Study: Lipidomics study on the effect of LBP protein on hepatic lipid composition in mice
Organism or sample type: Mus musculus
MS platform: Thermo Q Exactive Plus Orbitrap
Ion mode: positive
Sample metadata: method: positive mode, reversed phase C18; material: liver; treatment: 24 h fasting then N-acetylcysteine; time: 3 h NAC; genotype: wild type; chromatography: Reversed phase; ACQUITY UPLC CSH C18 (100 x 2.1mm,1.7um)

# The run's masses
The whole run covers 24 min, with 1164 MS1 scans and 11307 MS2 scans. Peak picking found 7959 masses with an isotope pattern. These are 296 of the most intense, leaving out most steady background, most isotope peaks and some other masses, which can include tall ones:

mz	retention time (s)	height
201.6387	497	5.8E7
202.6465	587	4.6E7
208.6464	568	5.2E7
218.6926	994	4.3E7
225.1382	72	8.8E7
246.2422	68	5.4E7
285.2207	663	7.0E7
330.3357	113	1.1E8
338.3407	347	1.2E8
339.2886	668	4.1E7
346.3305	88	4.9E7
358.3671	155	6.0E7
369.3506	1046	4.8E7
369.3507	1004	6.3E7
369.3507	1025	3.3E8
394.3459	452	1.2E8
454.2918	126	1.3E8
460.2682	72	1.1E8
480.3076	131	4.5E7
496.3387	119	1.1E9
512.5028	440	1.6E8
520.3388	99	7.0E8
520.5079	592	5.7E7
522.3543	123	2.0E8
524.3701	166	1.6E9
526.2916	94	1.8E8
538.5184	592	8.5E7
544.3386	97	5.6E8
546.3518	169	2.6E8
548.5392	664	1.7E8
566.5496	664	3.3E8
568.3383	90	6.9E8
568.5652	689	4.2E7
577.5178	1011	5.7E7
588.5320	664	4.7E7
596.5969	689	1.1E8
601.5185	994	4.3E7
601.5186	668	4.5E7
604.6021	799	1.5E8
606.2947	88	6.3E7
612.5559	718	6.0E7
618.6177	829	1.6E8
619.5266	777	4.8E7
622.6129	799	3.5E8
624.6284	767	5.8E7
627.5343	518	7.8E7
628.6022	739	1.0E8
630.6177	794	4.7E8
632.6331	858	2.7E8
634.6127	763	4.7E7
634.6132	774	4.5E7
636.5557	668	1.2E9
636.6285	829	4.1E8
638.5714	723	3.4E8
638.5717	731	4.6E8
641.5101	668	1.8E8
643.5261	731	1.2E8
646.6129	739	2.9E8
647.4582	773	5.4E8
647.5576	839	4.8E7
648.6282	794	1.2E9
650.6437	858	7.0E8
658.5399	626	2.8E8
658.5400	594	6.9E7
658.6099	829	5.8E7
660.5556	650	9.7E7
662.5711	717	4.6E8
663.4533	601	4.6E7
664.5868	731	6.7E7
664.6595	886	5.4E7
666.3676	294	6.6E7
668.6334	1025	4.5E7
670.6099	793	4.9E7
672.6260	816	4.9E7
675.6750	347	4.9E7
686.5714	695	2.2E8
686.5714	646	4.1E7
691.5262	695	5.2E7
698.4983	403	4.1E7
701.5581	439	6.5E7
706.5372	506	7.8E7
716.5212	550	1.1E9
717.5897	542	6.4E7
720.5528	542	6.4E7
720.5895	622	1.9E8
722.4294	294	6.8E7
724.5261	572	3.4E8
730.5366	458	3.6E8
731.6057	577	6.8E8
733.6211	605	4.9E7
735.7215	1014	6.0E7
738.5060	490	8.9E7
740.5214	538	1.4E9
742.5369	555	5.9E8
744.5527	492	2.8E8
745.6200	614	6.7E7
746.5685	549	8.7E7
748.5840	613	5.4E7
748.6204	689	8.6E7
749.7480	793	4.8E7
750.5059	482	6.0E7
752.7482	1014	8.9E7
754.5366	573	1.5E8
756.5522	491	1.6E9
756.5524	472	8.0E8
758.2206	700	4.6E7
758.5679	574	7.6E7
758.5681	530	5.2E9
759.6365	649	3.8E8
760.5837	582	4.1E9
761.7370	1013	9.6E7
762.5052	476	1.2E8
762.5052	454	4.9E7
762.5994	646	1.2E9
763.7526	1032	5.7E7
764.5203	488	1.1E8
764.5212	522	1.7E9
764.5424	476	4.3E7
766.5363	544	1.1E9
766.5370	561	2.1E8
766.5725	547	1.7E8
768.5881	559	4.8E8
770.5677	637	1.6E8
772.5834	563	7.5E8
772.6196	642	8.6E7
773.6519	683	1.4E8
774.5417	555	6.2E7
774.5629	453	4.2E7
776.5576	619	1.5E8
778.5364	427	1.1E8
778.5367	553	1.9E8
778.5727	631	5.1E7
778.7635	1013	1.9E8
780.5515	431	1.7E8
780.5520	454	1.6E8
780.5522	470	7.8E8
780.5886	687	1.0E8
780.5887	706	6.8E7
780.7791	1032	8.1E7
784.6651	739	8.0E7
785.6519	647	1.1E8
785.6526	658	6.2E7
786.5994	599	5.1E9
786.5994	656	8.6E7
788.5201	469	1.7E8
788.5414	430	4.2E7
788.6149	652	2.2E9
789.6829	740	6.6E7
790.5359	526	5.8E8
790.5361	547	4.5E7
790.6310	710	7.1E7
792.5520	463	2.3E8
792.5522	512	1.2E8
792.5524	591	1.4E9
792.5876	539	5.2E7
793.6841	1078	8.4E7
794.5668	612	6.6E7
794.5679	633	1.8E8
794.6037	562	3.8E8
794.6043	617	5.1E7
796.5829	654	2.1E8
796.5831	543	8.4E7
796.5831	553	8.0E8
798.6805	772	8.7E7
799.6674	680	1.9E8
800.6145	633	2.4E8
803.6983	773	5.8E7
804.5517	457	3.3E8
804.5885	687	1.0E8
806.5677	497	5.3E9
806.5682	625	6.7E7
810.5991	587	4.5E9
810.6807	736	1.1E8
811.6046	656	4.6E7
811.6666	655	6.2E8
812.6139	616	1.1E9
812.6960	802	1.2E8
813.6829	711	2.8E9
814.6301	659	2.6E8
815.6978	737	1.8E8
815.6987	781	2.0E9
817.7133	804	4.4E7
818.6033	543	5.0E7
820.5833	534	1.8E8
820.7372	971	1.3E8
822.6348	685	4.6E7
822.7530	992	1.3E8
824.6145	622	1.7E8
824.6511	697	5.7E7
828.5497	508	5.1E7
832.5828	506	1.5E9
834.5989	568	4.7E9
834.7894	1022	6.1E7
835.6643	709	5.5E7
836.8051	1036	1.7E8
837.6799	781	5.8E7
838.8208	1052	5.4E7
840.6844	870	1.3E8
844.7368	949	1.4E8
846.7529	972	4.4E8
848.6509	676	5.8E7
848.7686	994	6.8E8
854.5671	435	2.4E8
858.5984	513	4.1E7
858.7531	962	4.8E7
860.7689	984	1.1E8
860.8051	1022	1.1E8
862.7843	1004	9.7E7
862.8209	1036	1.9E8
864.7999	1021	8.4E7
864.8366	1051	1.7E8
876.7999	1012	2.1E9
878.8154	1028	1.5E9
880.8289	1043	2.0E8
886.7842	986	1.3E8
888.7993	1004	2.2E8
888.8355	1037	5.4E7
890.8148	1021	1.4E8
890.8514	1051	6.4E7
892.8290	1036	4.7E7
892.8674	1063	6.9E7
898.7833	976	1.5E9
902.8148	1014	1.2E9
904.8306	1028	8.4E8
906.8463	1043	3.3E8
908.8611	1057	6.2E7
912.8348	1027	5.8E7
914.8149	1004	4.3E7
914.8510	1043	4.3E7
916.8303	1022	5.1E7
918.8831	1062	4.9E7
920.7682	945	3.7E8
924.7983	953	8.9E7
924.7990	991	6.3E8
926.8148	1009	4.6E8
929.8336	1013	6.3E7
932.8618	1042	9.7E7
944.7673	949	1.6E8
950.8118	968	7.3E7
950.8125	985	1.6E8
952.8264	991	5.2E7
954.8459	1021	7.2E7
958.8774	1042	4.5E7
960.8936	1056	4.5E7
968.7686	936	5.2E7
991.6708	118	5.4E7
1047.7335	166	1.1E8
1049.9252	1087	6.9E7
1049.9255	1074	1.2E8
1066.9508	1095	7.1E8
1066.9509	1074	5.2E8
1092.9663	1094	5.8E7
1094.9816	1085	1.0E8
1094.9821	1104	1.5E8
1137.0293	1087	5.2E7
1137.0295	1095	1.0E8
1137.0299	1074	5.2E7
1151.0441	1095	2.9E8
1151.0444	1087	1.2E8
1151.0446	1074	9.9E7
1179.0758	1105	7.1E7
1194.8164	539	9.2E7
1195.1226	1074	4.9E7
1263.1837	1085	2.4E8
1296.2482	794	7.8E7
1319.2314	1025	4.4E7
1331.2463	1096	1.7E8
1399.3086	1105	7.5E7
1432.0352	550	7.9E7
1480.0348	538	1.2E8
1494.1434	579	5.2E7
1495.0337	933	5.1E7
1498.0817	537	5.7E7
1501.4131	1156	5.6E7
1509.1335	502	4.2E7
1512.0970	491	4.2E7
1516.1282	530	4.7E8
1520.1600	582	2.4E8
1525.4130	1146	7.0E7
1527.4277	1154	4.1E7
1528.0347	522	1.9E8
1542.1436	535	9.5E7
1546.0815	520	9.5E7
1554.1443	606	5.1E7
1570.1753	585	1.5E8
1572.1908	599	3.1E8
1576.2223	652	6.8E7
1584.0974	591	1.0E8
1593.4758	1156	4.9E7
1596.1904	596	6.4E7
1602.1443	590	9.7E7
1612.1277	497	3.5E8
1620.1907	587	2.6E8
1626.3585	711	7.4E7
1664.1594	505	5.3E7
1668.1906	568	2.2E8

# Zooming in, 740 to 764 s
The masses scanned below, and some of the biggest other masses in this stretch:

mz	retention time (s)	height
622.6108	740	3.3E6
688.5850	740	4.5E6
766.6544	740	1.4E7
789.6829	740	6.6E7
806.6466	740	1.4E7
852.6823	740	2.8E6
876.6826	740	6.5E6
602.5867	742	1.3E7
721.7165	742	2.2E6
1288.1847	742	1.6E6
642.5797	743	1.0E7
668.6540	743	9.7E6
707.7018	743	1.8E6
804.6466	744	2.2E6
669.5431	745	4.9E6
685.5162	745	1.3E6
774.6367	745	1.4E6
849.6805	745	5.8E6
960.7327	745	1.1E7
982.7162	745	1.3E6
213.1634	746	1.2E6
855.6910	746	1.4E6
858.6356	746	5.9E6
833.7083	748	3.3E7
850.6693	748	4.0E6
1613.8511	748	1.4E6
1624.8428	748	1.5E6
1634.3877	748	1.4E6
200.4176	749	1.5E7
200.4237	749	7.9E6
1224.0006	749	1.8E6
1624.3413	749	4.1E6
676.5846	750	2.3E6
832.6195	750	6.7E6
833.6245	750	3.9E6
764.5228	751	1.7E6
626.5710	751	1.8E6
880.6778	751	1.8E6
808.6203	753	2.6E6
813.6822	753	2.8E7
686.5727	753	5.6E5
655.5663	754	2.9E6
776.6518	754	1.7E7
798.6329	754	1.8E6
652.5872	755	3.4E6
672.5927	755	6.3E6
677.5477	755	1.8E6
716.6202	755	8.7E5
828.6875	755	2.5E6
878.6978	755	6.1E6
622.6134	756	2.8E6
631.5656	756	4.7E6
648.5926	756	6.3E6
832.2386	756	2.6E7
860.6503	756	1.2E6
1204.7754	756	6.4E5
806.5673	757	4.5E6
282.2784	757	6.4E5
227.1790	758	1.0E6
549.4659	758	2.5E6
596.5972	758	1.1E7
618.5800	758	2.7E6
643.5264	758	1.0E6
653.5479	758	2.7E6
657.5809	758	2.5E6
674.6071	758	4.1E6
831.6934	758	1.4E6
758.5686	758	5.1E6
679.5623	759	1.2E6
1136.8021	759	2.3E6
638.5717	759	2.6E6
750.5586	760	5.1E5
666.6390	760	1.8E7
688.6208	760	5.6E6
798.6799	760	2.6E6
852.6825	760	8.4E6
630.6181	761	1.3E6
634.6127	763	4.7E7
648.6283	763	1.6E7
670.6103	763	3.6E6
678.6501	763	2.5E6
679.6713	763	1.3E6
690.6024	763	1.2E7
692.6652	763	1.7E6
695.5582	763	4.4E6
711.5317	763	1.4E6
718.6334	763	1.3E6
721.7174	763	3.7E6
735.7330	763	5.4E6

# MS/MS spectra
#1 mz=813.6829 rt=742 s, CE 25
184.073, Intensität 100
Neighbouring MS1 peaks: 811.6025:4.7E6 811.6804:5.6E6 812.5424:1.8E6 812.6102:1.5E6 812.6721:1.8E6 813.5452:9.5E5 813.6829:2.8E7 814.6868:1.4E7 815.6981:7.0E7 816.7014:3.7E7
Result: C47H94N2O6P+; most likely C47H93N2O6P as [M+H]+. No structure assigned. Likely class: Sphingolipids.
Fragment ions: 184.073 C5H15NO4P+

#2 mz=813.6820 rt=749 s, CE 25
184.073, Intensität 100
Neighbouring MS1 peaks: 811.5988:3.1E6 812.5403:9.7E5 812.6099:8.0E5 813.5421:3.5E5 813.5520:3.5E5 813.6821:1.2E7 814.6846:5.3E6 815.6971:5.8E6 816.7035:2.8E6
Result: C47H94N2O6P+; most likely C47H93N2O6P as [M+H]+. No structure assigned.
Fragment ions: 184.073 C5H15NO4P+

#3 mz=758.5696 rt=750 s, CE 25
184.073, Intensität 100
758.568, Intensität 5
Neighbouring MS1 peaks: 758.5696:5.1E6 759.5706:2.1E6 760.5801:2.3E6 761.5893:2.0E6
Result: [M+H]+ of PC 34:2, C42H80NO8P.
Fragment ions: 758.568 C42H81NO8P+ precursor | 184.073 C5H15NO4P+

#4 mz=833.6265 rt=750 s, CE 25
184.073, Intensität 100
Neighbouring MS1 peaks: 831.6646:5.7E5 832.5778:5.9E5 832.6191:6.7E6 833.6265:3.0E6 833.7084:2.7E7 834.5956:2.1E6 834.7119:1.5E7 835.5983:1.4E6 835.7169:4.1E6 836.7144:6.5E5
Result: Ion formula probably C49H87NO7P+. What was isolated is the M+1 isotope of that ion. The spectrum may be mixed.

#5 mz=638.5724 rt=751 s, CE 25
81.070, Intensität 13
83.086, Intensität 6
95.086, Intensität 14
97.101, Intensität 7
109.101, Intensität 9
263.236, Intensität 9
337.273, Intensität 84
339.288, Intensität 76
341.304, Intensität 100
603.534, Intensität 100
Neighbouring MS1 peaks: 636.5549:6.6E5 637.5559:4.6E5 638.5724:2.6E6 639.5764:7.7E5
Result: Level 3: DG 36:2 | C39H72O5 | [M+NH4]+. Sum composition; the individual chains are not resolved.
Fragment ions: 603.534 C39H71O4+ | 341.304 C21H41O3+ | 339.288 C21H39O3+ | 337.273 C21H37O3+ | 109.101 C8H13+ | 97.101 C7H13+ | 95.086 C7H11+ | 83.086 C6H11+ | 81.070 C6H9+

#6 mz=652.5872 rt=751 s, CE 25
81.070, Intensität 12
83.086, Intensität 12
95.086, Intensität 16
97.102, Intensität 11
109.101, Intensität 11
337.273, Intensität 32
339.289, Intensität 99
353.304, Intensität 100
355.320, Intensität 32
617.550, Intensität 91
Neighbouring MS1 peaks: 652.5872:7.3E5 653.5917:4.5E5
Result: Level 3: DG 18:1_19:1 | C40H74O5 | [M+NH4]+.
Fragment ions: 617.550 C40H73O4+ | 355.320 C22H43O3+ | 353.304 C22H41O3+ | 339.289 C21H39O3+ | 337.273 C21H37O3+ | 109.101 C8H13+ | 97.102 C7H13+ | 95.086 C7H11+ | 83.086 C6H11+ | 81.070 C6H9+

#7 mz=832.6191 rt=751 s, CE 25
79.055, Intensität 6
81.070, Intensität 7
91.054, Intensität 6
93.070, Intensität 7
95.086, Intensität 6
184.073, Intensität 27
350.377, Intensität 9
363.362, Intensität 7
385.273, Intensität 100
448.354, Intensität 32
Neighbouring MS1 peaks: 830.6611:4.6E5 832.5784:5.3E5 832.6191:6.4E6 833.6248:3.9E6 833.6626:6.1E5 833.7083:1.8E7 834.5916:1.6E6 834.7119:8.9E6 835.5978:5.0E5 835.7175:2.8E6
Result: The ion is C49H87NO7P+. Likely class: Glycerophospholipids.
Fragment ions: 448.354 C24H51NO4P+ | 363.362 C25H47O+ | 350.377 C24H48N+ | 184.073 C5H15NO4P+ | 95.086 C7H11+ | 93.070 C7H9+ | 91.054 C7H7+ | 81.070 C6H9+ | 79.055 C6H7+

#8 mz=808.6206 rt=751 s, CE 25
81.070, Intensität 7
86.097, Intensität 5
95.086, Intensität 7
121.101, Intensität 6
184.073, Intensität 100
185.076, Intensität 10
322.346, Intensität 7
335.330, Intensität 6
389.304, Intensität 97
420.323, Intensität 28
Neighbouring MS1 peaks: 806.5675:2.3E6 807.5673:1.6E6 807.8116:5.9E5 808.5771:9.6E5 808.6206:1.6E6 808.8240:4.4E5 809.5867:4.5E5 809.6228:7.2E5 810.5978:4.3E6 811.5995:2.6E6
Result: The ion is C47H87NO7P+. Likely class: Glycerophospholipids.
Fragment ions: 420.323 C22H47NO4P+ | 389.304 C25H41O3+ | 184.073 C5H15NO4P+ | 121.101 C9H13+ | 95.086 C7H11+ | 86.097 C5H12N+ | 81.070 C6H9+

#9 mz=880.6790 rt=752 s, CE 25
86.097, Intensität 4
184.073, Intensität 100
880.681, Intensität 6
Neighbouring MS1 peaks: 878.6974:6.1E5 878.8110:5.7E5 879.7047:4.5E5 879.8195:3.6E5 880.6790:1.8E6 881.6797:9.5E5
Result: C51H95NO8P+; most likely C51H94NO8P as [M+H]+. No structure assigned. Likely class: Glycerophospholipids.
Fragment ions: 880.681 C51H95NO8P+ precursor | 184.073 C5H15NO4P+ | 86.097 C5H12N+

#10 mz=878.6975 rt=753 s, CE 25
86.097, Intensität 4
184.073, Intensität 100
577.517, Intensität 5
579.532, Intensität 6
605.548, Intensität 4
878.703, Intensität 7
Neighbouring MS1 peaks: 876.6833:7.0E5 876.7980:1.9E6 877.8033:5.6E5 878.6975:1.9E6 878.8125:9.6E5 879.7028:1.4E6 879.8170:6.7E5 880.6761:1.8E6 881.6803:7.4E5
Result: [M+H]+ of PC O-44:5, C52H96NO7P (rule-based lipid annotation).
Fragment ions: 878.703 C52H97NO7P+ precursor | 184.073 C5H15NO4P+ | 86.097 C5H12N+

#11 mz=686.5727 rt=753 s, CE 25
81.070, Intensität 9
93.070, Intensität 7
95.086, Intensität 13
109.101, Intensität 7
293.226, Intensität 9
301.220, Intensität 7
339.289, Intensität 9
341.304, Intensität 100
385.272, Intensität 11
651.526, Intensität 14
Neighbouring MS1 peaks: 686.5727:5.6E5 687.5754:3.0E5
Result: The ion is C43H76NO5+.

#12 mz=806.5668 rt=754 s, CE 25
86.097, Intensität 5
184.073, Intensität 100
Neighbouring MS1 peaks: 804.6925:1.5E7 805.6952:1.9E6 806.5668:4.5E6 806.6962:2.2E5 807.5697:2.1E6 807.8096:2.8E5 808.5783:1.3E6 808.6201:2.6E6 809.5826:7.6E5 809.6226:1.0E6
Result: Lipid: PC 38:6 (C46H80NO8P, [M+H]+).
Fragment ions: 184.073 C5H15NO4P+ | 86.097 C5H12N+

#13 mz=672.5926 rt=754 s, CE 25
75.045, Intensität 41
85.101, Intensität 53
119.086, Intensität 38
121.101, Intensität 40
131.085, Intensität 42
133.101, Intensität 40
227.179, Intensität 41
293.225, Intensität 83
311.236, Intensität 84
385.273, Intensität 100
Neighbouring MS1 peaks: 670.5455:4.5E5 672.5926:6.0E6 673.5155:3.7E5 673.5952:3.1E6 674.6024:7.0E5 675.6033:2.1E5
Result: The ion is C43H78NO4+. Likely class: Glycerolipids.
Fragment ions: 311.236 C22H31O+ | 227.179 C17H23+ | 133.101 C10H13+ | 131.085 C10H11+ | 121.101 C9H13+ | 119.086 C9H11+ | 85.101 C6H13+ | 75.045 C3H7O2+

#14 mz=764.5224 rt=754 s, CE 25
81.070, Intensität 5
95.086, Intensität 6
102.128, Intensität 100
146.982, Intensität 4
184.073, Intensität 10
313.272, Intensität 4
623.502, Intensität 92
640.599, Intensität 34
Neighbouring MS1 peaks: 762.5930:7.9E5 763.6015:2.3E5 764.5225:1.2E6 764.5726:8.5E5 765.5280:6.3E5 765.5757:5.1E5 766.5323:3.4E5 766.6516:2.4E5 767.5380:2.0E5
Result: The ion is C43H75NO8P+.

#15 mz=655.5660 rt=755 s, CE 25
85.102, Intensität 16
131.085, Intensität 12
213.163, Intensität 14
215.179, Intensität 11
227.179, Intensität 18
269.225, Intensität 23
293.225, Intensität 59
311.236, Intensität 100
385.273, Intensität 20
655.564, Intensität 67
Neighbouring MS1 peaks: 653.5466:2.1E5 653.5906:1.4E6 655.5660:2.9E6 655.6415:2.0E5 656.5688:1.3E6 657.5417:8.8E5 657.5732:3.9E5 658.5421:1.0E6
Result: Appears at about the same time as scan 13, and the two masses fit one molecule, C43H74O4, as [M+NH4]+ there and [M+H]+ here. That would make the ion C43H75O4+.

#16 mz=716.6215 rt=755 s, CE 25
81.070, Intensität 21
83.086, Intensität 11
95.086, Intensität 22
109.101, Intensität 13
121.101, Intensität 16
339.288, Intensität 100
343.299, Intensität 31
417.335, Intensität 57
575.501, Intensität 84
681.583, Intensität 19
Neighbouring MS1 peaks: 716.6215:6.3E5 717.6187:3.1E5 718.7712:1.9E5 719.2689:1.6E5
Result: Fragments are those of a diacylglycerol. Mass fits DG 18:1_24:4, C45H78O5, as [M+NH4]+. Double-bond positions are not determined.
Fragment ions: 681.583 C45H77O4+ | 343.299 C24H39O+ | 121.101 C9H13+ | 109.101 C8H13+ | 95.086 C7H11+ | 83.086 C6H11+ | 81.070 C6H9+

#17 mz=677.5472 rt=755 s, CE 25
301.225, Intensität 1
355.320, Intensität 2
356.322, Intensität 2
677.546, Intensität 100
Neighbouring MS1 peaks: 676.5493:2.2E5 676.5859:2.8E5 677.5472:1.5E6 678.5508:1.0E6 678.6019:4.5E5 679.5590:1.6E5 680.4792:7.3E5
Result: Elutes with scan 13, and the two masses fit one molecule, C43H74O4, as [M+NH4]+ there and [M+Na]+ here. So this ion is probably C43H74NaO4+.

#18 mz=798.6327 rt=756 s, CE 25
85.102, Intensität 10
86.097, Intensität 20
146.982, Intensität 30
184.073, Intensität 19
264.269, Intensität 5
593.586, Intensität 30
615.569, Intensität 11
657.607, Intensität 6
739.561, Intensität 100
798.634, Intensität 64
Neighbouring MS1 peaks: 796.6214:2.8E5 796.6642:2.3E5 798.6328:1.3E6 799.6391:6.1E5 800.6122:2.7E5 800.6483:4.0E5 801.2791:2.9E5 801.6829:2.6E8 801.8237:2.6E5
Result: Ion formula probably C44H90NNaO7P+.
Fragment ions: 798.634 C44H90NNaO7P+ precursor | 739.561 C41H81NaO7P+ | 615.569 C39H76NaO3+ | 593.586 C39H77O3+ | 264.269 C18H34N+ | 146.982 C2H5NaO4P+ | 86.097 C5H12N+ | 85.102 C6H13+

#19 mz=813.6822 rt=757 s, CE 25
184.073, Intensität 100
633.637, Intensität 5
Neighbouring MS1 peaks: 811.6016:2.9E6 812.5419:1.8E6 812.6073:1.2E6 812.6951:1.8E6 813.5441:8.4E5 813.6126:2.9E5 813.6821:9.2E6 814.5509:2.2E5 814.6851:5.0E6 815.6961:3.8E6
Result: Lipid: SM 42:2;O2 (C47H93N2O6P, [M+H]+).
Fragment ions: 633.637 C46H81+ | 184.073 C5H15NO4P+

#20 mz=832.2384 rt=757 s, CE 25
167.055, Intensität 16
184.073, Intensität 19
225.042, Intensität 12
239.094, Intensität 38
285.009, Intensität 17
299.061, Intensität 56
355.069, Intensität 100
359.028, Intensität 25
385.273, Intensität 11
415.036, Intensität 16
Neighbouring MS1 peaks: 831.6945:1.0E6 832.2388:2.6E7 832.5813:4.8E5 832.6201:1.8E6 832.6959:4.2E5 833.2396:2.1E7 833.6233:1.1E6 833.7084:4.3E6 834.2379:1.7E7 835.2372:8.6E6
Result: Reads as siloxane background ion.

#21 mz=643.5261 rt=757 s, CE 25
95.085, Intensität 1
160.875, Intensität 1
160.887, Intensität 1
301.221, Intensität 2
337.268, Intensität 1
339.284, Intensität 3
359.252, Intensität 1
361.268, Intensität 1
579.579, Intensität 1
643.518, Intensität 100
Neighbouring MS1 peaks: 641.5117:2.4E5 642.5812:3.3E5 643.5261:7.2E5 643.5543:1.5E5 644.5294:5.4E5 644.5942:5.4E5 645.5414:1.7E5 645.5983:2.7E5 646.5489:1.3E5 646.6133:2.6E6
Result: By mass alone: 95.085 C7H11+.

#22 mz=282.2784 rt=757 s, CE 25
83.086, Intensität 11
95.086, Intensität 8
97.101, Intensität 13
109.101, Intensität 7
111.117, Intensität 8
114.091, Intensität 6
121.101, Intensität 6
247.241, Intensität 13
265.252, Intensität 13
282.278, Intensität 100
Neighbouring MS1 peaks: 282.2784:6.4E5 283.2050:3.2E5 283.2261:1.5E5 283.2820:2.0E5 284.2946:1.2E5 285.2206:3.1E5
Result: FA 18:1 amide, C18H35NO, [M+H]+ (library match).
Fragment ions: 282.278 C18H36NO+ precursor | 265.252 C18H33O+ | 121.101 C9H13+ | 114.091 C6H12NO+ | 111.117 C8H15+ | 109.101 C8H13+ | 97.101 C7H13+ | 95.086 C7H11+ | 83.086 C6H11+

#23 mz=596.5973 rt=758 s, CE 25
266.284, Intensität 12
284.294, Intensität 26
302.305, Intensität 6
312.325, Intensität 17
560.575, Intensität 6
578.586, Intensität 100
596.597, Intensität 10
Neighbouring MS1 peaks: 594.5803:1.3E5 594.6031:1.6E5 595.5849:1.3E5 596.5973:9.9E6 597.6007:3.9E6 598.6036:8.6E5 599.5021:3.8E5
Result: Lipid Cer 38:0;O2 (C38H77NO3, [M+H]+), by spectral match. (ceramide).
Fragment ions: 596.597 C38H78NO3+ precursor | 578.586 C38H76NO2+ | 312.325 C20H42NO+ | 302.305 C18H40NO2+ | 284.294 C18H38NO+ | 266.284 C18H36N+

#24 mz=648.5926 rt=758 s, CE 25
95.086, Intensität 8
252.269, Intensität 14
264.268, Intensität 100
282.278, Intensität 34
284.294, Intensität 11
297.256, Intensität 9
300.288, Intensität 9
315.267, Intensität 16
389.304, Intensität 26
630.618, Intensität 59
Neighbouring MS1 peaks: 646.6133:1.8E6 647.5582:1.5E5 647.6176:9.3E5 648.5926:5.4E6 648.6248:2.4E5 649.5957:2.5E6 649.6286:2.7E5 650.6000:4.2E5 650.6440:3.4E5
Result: Ion formula probably C41H78NO4+. This ion alone may not settle the call.
Fragment ions: 315.267 C22H35O+ | 282.278 C18H36NO+ | 264.268 C18H34N+ | 252.269 C17H34N+ | 95.086 C7H11+

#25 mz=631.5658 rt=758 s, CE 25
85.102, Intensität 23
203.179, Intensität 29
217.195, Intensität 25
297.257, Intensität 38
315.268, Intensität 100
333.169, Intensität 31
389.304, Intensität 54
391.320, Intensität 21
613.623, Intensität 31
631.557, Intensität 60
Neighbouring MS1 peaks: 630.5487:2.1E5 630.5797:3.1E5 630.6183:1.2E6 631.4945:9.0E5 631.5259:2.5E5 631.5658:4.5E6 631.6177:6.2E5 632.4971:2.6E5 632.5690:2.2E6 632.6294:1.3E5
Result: Comes out with scan 24, and together they fit one molecule, C41H74O4, as [M+NH4]+ there and [M+H]+ here. Without that clue: By mass alone: 85.102 C6H13+.

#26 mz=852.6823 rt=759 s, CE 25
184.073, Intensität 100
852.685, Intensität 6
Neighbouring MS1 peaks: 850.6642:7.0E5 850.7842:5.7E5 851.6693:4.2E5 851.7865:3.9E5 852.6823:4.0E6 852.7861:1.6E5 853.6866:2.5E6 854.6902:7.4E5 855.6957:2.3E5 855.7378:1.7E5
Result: C50H95NO7P+; most likely C50H94NO7P as [M+H]+. No structure assigned.
Fragment ions: 852.685 C50H95NO7P+ precursor | 184.073 C5H15NO4P+

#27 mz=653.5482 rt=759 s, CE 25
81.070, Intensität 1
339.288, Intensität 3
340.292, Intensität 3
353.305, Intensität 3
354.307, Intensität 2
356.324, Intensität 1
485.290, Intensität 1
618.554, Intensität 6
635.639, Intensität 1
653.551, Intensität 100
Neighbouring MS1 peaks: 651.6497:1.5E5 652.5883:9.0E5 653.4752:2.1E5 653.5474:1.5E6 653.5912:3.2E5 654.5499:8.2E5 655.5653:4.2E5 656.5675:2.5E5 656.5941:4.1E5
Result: Elutes with scan 24, and together they fit one molecule, C41H74O4, as [M+NH4]+ there and [M+Na]+ here. From this scan alone: By mass alone: 81.070 C6H9+.

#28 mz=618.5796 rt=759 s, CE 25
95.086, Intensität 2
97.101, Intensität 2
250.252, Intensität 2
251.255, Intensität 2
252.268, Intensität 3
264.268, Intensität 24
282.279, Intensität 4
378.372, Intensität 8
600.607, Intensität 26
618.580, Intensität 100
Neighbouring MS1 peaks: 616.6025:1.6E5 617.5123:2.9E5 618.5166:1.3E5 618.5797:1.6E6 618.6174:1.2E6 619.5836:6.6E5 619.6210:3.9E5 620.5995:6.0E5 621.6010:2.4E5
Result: Elutes with scan 23, and the two masses fit one molecule, C38H77NO3, as [M+H]+ there and [M+Na]+ here. So this ion is probably C38H77NNaO3+.
Fragment ions: 618.580 C38H77NNaO3+ precursor | 282.279 C18H36NO+ | 264.268 C18H34N+ | 252.268 C17H34N+ | 250.252 C15H33NNa+ | 97.101 C7H13+ | 95.086 C7H11+

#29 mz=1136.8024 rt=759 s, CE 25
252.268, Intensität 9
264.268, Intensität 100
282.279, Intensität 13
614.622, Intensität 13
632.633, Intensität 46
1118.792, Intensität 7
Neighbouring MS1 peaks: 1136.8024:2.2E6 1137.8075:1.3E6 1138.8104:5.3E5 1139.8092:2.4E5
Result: C60H114NO18+; most likely C60H113NO18 as [M+H]+. No structure assigned. Likely class: Sphingolipids.
Fragment ions: 1118.792 C60H112NO17+ | 632.633 C42H82NO2+ | 282.279 C18H36NO+ | 264.268 C18H34N+ | 252.268 C17H34N+
Chance of each structure for C60H113NO18 [M+H]+: 22% CCCCCCCCCCCCCC=CC(O)C(COC1OC(CO)C(OC2OC(CO)C(OC3OC(CO)C(O)C(O)C3O)C(O)C2O)C(O)C1O)NC(=O)CCCCCCCCCCCCCCCCCCCCCCC | 11% CCCCCCCCCCCCCC=CC(O)C(COC1OC(CO)C(O)C(OC2OC(CO)C(O)C(O)C2O)C1OC1OC(CO)C(O)C(O)C1O)NC(=O)CCCCCCCCCCCCCCCCCCCCCCC | 9% CCCCCCCCCCCCCC=CC(O)C(COC1OC(COC2OC(CO)C(OC3OC(CO)C(O)C(O)C3O)C(O)C2O)C(O)C(O)C1O)NC(=O)CCCCCCCCCCCCCCCCCCCCCCC | 8% iGb3Cer d18:1/24:0, CCCCCCCCCCCCCC=CC(O)C(COC1OC(CO)C(OC2OC(CO)C(O)C(OC3OC(CO)C(O)C(O)C3O)C2O)C(O)C1O)NC(=O)CCCCCCCCCCCCCCCCCCCCCCC | 50% none of these

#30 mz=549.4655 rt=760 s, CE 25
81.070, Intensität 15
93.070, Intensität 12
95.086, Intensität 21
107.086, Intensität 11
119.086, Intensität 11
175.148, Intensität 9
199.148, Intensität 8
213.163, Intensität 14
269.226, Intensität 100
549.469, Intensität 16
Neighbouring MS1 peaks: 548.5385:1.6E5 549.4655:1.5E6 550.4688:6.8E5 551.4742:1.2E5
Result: [M+H]+ of C38H60O2; a weak lead is VAE 18:2, CCCCCC=CCC=CCCCCCCCC(=O)OCC=C(C)C=CC=C(C)C=CC1=C(C)CCCC1(C)C or something close to it.
Fragment ions: 549.469 C38H61O2+ precursor | 269.226 C20H29+ | 213.163 C16H21+ | 199.148 C15H19+ | 175.148 C13H19+ | 119.086 C9H11+ | 107.086 C8H11+ | 95.086 C7H11+ | 93.070 C7H9+ | 81.070 C6H9+

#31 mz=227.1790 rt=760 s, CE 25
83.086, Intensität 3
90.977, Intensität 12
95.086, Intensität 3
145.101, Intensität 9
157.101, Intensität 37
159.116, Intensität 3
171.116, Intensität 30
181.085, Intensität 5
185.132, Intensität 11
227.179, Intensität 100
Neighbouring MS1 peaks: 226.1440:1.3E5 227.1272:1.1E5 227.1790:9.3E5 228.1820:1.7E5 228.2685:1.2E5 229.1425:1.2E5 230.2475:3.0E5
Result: The ion is C17H23+.
Fragment ions: 227.179 C17H23+ precursor | 185.132 C14H17+ | 171.116 C13H15+ | 159.116 C12H15+ | 157.101 C12H13+ | 145.101 C11H13+ | 95.086 C7H11+ | 83.086 C6H11+
Chance of each structure for C17H24O [M+H-H2O]+: 26% 1,1,4a,6-tetramethyl-3,4,9,9a-tetrahydro-2H-fluoren-9-ol, Cc1ccc2c(c1)C1(C)CCCC(C)(C)C1C2O | 8% 1,4a,7-trimethyl-2,3,4,9,10,10a-hexahydrophenanthren-1-ol, Cc1ccc2c(c1)CCC1C(C)(O)CCCC21C | 4% 1,4a,6-trimethyl-2,3,4,9,10,10a-hexahydrophenanthren-1-ol, Cc1ccc2c(c1)C1(C)CCCC(C)(O)C1CC2 | 3% 1,1,4a,9-tetramethyl-2,3,4,9a-tetrahydrofluoren-9-ol, CC1(C)CCCC2(C)c3ccccc3C(C)(O)C12 | 59% none of these

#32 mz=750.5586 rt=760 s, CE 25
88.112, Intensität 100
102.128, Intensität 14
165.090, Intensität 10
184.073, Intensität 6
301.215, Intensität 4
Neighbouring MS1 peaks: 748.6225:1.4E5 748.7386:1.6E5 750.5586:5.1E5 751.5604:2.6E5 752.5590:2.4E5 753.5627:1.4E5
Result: By mass alone: 102.128 C6H16N+, 88.112 C5H14N+.

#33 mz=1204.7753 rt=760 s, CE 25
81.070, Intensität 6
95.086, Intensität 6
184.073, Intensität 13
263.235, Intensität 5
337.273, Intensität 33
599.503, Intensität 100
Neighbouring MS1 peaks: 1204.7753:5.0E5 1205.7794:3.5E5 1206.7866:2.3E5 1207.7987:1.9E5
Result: By mass alone: 95.086 C7H11+, 81.070 C6H9+.

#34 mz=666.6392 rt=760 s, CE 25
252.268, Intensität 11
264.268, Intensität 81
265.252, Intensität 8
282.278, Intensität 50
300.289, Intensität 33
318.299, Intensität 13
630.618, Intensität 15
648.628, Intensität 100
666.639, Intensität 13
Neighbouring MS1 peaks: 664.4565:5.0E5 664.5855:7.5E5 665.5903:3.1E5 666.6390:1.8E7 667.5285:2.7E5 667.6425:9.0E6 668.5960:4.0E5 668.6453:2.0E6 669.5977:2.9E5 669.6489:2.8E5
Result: The ion is C42H84NO4+. Likely class: Sphingolipids.
Fragment ions: 666.639 C42H84NO4+ precursor | 648.628 C42H82NO3+ | 630.618 C42H80NO2+ | 318.299 C18H40NO3+ | 300.289 C18H38NO2+ | 282.278 C18H36NO+ | 265.252 C18H33O+ | 264.268 C18H34N+ | 252.268 C17H34N+

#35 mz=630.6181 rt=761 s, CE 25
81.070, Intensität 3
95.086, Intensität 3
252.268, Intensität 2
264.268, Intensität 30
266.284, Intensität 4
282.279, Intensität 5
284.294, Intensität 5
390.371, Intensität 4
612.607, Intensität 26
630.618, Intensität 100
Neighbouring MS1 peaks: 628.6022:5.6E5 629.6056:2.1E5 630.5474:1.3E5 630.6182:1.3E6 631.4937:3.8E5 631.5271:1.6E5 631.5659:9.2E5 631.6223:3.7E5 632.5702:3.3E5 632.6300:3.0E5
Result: The ion is C42H80NO2+. Likely class: Sphingolipids.
Fragment ions: 630.618 C42H80NO2+ precursor | 612.607 C42H78NO+ | 284.294 C18H38NO+ | 282.279 C18H36NO+ | 266.284 C18H36N+ | 264.268 C18H34N+ | 252.268 C17H34N+ | 95.086 C7H11+ | 81.070 C6H9+

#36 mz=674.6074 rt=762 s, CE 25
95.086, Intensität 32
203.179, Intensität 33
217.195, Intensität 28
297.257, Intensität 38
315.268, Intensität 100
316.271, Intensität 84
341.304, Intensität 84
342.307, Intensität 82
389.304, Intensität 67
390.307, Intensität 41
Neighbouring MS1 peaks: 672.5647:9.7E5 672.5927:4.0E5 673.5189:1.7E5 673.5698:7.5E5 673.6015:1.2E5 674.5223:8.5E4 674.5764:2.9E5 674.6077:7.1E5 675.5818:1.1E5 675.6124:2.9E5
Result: Ion formula probably C43H80NO4+.
Fragment ions: 389.304 C25H41O3+ | 341.304 C21H41O3+ | 315.268 C22H35O+ | 217.195 C16H25+ | 95.086 C7H11+

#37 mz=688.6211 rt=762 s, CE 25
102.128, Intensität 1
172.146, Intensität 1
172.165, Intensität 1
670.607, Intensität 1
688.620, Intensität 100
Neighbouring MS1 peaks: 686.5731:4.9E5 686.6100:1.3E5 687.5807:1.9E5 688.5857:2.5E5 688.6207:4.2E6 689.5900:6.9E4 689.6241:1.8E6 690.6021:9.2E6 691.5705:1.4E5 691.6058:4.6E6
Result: Tentatively the lipid Cer 42:1;O3 (C42H83NO4, [M+Na]+). This ion alone may not settle the call.
Fragment ions: 688.620 C42H83NNaO4+ precursor | 102.128 C6H16N+

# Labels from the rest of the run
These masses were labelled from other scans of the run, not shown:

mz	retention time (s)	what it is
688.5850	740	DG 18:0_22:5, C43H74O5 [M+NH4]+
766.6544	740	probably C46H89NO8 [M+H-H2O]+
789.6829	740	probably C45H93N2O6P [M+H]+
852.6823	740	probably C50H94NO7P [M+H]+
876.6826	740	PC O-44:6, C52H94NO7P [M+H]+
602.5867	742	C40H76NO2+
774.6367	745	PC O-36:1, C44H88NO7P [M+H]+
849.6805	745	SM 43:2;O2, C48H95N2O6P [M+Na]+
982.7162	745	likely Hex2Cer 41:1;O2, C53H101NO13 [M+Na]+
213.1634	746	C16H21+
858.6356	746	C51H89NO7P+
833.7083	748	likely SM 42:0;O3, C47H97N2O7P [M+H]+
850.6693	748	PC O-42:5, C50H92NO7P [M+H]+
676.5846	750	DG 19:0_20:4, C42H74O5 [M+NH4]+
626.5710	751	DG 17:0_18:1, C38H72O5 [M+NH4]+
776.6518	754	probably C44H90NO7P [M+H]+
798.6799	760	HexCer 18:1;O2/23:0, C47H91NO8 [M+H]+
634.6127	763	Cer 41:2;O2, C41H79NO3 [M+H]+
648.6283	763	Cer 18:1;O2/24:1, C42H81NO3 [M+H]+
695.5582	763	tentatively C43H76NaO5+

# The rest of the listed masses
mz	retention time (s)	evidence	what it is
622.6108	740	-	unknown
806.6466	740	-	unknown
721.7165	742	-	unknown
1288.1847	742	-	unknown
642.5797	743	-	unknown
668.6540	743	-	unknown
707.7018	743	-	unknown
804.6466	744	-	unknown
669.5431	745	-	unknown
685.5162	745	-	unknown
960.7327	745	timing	probably [M+H]+ of the molecule that gives 982.7162 (likely Hex2Cer 41:1;O2)
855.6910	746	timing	probably [M+Na]+ of the molecule that gives 833.7083 (likely SM 42:0;O3)
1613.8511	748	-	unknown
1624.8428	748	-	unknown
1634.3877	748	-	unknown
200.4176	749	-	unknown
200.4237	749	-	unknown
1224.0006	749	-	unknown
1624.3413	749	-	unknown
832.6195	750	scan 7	C49H87NO7P+
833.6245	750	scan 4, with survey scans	probably an isotope peak of 832.6195
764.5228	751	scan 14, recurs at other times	probably C43H75NO8P+ (perhaps background, or a peak's tail)
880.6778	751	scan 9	probably C51H94NO8P [M+H]+
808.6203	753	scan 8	C47H87NO7P+
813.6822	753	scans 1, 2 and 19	SM 42:2;O2, C47H93N2O6P [M+H]+
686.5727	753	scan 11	probably C43H76NO5+
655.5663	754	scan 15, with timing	probably [M+H]+ of the molecule that gives 672.5927 (C43H74O4)
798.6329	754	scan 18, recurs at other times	tentatively C44H90NNaO7P+ (perhaps background, or a peak's tail)
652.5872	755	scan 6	DG 18:1_19:1, C40H74O5 [M+NH4]+
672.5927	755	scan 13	C43H78NO4+, which with 655.5663 and 677.5477 fits [M+NH4]+ of C43H74O4
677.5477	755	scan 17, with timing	probably [M+Na]+ of the molecule that gives 672.5927 (C43H74O4)
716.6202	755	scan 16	DG 18:1_24:4, C45H78O5 [M+NH4]+
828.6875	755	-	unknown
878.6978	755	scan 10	PC O-44:5, C52H96NO7P [M+H]+
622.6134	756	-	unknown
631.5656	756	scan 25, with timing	probably [M+H]+ of the molecule that gives 648.5926 (tentatively C41H74O4)
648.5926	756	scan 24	tentatively C41H78NO4+, which with 631.5656 and 653.5479 fits [M+NH4]+ of C41H74O4
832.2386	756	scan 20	probably a siloxane background ion
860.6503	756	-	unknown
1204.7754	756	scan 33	unknown
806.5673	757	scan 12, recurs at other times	PC 38:6, C46H80NO8P [M+H]+ (perhaps background, or a peak's tail)
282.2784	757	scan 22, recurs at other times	putatively FA 18:1 amide, C18H35NO [M+H]+, usually a lab contaminant (perhaps background, or a peak's tail)
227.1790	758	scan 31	C17H23+
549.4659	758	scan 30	tentatively VAE 18:2 or an isomer, C38H60O2 [M+H]+
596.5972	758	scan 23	putatively Cer 38:0;O2, C38H77NO3 [M+H]+
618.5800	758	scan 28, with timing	probably [M+Na]+ of the molecule that gives 596.5972 (putatively Cer 38:0;O2)
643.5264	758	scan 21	unknown
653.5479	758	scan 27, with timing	probably [M+Na]+ of the molecule that gives 648.5926 (tentatively C41H74O4)
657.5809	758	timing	probably [M+H]+ of the molecule that gives 674.6071 (tentatively C43H76O4)
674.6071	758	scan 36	tentatively C43H80NO4+, which with 657.5809 and 679.5623 fits [M+NH4]+ of C43H76O4
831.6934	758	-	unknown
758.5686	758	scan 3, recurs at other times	PC 34:2, C42H80NO8P [M+H]+ (perhaps background, or a peak's tail)
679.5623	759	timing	probably [M+Na]+ of the molecule that gives 674.6071 (tentatively C43H76O4)
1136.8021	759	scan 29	probably C60H113NO18 [M+H]+
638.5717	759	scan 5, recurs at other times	DG 36:2, C39H72O5 [M+NH4]+ (perhaps background, or a peak's tail)
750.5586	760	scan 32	unknown
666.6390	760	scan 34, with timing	probably [M+H]+ of the molecule that gives 688.6208 (tentatively Cer 42:1;O3)
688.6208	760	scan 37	tentatively Cer 42:1;O3, C42H83NO4 [M+Na]+
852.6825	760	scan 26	probably C50H94NO7P [M+H]+
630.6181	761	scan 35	C42H80NO2+
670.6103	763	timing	probably [M+Na]+ of the molecule that gives 648.6283 (Cer 18:1;O2/24:1)
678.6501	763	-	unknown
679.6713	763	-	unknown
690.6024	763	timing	probably [M+NH4]+ of the molecule that gives 695.5582 (tentatively C43H76O5)
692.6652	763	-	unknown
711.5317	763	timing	probably [M+K]+ of the molecule that gives 695.5582 (tentatively C43H76O5)
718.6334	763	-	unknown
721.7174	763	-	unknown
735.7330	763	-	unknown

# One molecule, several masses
- At 745 s, 2 masses probably come from one molecule, likely Hex2Cer 41:1;O2 (C53H101NO13): 982.7162 [M+Na]+ and 960.7327 [M+H]+.
- At 748 s, 2 masses probably come from one molecule, likely SM 42:0;O3 (C47H97N2O7P): 833.7083 [M+H]+ and 855.6910 [M+Na]+.
- At 755 s, 3 masses probably come from one molecule, C43H74O4: 672.5927 [M+NH4]+, 655.5663 [M+H]+ and 677.5477 [M+Na]+.
- At 756 s, 3 masses probably come from one molecule, C41H74O4: 648.5926 [M+NH4]+, 631.5656 [M+H]+ and 653.5479 [M+Na]+.
- At 758 s, 2 masses probably come from one molecule, putatively Cer 38:0;O2 (C38H77NO3): 596.5972 [M+H]+ and 618.5800 [M+Na]+.
- At 758 s, 3 masses probably come from one molecule, C43H76O4: 674.6071 [M+NH4]+, 657.5809 [M+H]+ and 679.5623 [M+Na]+.
- At 760 s, 2 masses probably come from one molecule, tentatively Cer 42:1;O3 (C42H83NO4): 688.6208 [M+Na]+ and 666.6390 [M+H]+.
- At 763 s, 2 masses probably come from one molecule, Cer 18:1;O2/24:1 (C42H81NO3): 648.6283 [M+H]+ and 670.6103 [M+Na]+.
- At 763 s, 3 masses probably come from one molecule, C43H76O5: 695.5582 [M+Na]+, 690.6024 [M+NH4]+ and 711.5317 [M+K]+.